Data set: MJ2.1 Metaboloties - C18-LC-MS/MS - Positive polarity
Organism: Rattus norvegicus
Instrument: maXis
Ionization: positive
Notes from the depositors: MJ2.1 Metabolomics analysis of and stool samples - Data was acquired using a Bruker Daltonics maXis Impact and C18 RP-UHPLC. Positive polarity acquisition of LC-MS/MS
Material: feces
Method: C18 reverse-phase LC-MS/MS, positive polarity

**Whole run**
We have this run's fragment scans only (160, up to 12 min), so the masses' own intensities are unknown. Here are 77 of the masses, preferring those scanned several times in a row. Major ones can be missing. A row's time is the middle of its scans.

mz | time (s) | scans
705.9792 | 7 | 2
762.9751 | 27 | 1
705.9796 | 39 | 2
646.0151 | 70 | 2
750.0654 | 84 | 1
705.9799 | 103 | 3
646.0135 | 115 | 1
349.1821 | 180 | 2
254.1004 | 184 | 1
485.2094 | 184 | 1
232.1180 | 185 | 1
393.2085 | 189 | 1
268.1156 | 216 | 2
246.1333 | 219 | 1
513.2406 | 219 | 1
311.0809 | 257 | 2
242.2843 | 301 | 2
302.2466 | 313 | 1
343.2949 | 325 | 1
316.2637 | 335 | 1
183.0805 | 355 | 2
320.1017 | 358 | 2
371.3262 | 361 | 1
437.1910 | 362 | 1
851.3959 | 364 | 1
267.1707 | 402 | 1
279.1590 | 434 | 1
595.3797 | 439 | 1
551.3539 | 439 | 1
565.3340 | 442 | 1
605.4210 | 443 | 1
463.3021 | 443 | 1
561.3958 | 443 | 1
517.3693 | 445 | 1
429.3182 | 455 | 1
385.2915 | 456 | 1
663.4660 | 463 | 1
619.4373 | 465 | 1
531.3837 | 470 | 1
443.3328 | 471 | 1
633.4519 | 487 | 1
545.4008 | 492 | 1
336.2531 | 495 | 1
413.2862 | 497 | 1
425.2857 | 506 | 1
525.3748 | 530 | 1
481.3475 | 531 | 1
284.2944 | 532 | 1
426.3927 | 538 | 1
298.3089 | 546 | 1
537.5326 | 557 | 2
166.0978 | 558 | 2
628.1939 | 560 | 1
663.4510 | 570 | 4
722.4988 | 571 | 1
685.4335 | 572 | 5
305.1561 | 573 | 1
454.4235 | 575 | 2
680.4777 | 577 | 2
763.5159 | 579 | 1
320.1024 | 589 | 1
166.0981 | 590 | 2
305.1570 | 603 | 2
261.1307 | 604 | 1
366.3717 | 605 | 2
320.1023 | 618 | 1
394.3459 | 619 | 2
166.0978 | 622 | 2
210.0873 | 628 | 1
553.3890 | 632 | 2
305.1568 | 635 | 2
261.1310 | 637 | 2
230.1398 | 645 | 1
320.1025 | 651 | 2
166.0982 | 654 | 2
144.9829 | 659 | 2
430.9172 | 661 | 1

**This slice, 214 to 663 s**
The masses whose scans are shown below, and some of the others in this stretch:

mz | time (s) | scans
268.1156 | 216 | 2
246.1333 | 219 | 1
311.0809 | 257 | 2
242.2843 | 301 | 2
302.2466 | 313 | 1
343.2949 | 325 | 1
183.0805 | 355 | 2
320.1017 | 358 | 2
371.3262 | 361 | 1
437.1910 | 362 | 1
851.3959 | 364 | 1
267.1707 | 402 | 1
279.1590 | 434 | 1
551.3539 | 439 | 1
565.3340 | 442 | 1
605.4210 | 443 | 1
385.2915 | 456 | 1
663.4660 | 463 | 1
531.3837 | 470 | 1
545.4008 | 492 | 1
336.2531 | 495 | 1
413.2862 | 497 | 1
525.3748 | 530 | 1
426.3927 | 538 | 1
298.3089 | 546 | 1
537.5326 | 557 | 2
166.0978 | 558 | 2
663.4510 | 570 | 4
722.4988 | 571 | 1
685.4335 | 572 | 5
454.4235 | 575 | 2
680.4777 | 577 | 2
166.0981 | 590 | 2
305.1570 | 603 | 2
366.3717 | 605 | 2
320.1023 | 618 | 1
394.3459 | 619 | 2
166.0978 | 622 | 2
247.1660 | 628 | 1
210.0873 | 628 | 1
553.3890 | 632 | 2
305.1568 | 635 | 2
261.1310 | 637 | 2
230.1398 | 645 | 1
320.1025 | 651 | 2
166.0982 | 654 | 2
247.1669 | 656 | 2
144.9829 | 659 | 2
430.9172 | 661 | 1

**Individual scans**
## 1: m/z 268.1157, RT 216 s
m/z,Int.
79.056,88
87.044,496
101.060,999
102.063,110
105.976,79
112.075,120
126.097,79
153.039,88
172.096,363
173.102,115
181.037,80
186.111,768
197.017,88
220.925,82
The ion is C11H19NNaO5+. This ion alone may not settle the call. Estimated probability 0.92.

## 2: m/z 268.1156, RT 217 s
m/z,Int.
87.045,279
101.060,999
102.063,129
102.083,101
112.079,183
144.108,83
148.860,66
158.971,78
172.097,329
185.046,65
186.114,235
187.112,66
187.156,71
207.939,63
The ion is C11H19NNaO5+. This ion alone may not settle the call. Estimated probability 0.95.

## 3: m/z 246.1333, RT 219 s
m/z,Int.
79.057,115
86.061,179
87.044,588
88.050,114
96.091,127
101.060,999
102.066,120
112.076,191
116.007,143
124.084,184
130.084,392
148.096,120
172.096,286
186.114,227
The ion is C11H20NO5+. Estimated probability 0.91.

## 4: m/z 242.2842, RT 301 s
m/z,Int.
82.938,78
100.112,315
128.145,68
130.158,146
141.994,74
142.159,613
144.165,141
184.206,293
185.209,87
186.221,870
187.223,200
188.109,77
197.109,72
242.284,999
The ion is C16H36N+. Estimated probability 1.00. Class: Organonitrogen compounds.

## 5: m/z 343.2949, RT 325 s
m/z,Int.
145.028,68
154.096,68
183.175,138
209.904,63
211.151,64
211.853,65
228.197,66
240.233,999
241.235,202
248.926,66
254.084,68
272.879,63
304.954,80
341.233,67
The ion is C19H39N2O3+. Estimated probability 0.92. Class: Carboxylic acids and derivatives.

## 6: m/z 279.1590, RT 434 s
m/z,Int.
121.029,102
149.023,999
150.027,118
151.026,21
Likely formula C16H22O4 ([M+H]+, ion C16H23O4+). Estimated probability 0.91. Class: Benzene and substituted derivatives.
Candidates for C16H22O4 [M+H]+, with the chance of each: Octyl hydrogen phthalate, CCCCCCCCOC(=O)c1ccccc1C(=O)O, p=0.25 | Dibutyl phthalate, CCCCOC(=O)c1ccccc1C(=O)OCCCC, p=0.12 | Diisobutyl phthalate, CC(C)COC(=O)c1ccccc1C(=O)OCC(C)C, p=0.10 | 1-O-ethyl 2-O-hexyl benzene-1,2-dicarboxylate, CCCCCCOC(=O)c1ccccc1C(=O)OCC (in silico), p=0.03 | something else, p=0.50

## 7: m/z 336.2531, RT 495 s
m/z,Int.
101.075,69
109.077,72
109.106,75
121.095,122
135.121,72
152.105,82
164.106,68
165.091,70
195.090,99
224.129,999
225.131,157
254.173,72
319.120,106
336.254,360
The ion is C20H34NO3+. Estimated probability 0.99.

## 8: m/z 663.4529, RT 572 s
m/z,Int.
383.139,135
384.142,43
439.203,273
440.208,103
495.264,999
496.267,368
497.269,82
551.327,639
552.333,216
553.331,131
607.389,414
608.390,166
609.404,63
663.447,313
Neutral formula C42H63O4P ([M+H]+); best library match Tris(2,4-di-tert-butylphenyl)phosphate, SMILES CC(C)(C)c1ccc(OP(=O)(Oc2ccc(C(C)(C)C)cc2C(C)(C)C)Oc2ccc(C(C)(C)C)cc2C(C)(C)C)c(C(C)(C)C)c1. Belongs to Organic acids and derivatives > Organic phosphoric acids and derivatives.

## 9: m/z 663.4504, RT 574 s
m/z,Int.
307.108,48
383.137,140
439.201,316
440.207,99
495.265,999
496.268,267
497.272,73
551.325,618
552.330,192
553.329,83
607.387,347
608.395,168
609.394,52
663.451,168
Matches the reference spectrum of Tris(2,4-di-tert-butylphenyl)phosphate. Formula C42H63O4P, ion [M+H]+, structure CC(C)(C)c1ccc(OP(=O)(Oc2ccc(C(C)(C)C)cc2C(C)(C)C)Oc2ccc(C(C)(C)C)cc2C(C)(C)C)c(C(C)(C)C)c1. Class: Organic acids and derivatives / Organic phosphoric acids and derivatives.

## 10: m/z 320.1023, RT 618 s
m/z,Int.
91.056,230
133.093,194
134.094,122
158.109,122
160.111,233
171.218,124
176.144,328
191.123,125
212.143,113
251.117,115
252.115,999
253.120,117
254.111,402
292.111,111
Tentative composition C15H20ClNNaO3+. Estimated probability 0.66. Class: Carboxylic acids and derivatives.

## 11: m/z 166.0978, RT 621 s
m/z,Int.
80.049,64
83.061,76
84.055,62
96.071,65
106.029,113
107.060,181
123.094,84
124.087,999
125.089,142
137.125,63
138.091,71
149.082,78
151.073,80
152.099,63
Tentative composition C8H12N3O+. Estimated probability 0.53.

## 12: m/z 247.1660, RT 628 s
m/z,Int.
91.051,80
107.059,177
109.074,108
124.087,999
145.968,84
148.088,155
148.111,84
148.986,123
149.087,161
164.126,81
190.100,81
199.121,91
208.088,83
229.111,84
Tentative composition C12H19N6+. This scan alone may not settle the call. Estimated probability 0.83.

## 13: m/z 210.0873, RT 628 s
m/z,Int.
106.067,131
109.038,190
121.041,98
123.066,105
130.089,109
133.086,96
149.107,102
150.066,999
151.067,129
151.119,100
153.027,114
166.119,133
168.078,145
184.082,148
Likely formula C9H11N3O3 ([M+H]+, ion C9H12N3O3+).

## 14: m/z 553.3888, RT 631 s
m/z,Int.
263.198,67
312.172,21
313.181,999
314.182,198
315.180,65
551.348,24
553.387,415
Likely formula C30H58O5S ([M+Na]+, ion C30H58NaO5S+). Estimated probability 0.71.
Candidates for C30H58O5S [M+Na]+, with the chance of each: Didodecyl 3,3'-sulphinylbispropionate, CCCCCCCCCCCCOC(=O)CC[S+]([O-])CCC(=O)OCCCCCCCCCCCC, p=0.37 | something else, p=0.63

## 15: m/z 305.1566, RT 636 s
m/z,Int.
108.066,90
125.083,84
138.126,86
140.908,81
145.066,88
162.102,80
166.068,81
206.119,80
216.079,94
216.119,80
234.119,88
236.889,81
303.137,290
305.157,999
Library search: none. No confident formula. Low-mass fragments fit 162.102 C9H12N3+, 108.066 C3H10NO3+.

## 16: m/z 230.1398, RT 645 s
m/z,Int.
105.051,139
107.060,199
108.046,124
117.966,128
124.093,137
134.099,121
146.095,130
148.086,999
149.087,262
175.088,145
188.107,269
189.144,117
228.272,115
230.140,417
Tentative composition C12H16N5+. The call may need more than this one scan.

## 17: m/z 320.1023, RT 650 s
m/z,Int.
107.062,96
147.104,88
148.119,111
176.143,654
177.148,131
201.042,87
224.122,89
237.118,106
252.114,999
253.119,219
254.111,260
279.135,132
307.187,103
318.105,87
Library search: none. No confident formula.

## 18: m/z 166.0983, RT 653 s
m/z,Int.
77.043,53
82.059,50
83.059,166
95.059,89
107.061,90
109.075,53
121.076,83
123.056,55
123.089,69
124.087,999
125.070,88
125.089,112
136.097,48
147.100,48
Likely formula C8H11N3O ([M+H]+, ion C8H12N3O+). This scan alone may not settle the call. Estimated probability 0.77.

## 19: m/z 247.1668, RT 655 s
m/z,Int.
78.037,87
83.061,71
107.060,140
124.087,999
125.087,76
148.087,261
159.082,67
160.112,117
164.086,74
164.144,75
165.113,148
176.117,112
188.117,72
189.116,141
Tentative composition C12H19N6+. This scan alone may not settle the call. Estimated probability 0.83.

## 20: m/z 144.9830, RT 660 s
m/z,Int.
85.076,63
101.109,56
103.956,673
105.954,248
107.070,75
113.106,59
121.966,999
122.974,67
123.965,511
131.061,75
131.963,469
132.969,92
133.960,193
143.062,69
Likely inorganic or metal-containing ion. Estimated probability 0.80.

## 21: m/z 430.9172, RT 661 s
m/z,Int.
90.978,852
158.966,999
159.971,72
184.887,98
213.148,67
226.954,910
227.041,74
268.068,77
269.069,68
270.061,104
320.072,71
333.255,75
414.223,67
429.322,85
Likely salt cluster ion. Estimated probability 0.80.

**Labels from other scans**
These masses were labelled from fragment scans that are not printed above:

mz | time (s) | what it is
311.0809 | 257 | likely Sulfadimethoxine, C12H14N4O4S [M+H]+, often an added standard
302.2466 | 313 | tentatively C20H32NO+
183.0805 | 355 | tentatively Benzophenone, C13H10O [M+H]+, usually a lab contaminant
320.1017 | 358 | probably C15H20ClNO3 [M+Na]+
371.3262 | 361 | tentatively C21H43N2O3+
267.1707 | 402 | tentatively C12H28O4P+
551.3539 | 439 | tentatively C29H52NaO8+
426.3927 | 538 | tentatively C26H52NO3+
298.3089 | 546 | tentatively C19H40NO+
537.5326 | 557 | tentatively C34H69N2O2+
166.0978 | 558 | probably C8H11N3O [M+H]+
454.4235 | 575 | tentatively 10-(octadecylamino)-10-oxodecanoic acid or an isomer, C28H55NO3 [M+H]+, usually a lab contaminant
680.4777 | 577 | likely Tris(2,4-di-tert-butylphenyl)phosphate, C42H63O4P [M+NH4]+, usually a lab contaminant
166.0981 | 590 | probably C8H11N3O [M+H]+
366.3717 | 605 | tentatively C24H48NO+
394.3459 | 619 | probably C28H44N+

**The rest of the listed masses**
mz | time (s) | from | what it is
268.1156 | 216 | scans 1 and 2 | probably C11H19NNaO5+
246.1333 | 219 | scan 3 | C11H20NO5+
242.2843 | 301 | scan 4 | C16H36N+
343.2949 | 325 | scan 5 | C19H39N2O3+
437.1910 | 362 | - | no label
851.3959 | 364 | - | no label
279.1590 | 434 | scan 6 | probably C16H22O4 [M+H]+
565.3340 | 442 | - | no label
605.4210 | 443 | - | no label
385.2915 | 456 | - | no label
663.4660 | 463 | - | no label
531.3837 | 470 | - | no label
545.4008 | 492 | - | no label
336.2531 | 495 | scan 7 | C20H34NO3+
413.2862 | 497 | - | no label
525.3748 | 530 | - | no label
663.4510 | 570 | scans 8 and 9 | putatively Tris(2,4-di-tert-butylphenyl)phosphate, C42H63O4P [M+H]+, usually a lab contaminant
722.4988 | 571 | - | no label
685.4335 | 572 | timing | probably [M+Na]+ of the molecule that gives 663.4510 (putatively Tris(2,4-di-tert-butylphenyl)phosphate), usually a lab contaminant
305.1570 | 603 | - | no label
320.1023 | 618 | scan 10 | tentatively C15H20ClNNaO3+
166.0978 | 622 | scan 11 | tentatively C8H12N3O+
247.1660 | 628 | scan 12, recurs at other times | tentatively C12H19N6+ (perhaps background, or a peak's tail)
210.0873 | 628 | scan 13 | probably C9H11N3O3 [M+H]+
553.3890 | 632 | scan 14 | probably C30H58O5S [M+Na]+
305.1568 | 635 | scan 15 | no label
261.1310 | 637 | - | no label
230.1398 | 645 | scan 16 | tentatively C12H16N5+
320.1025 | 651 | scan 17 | no label
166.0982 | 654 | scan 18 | probably C8H11N3O [M+H]+
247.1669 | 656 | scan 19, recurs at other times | tentatively C12H19N6+ (perhaps background, or a peak's tail)
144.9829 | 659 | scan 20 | probably an inorganic or metal-containing ion
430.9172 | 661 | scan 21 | probably a salt cluster ion

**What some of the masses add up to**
- At 570 s, 2 masses probably come from one molecule, putatively Tris(2,4-di-tert-butylphenyl)phosphate (C42H63O4P), usually a lab contaminant: 663.4510 [M+H]+ and 685.4335 [M+Na]+.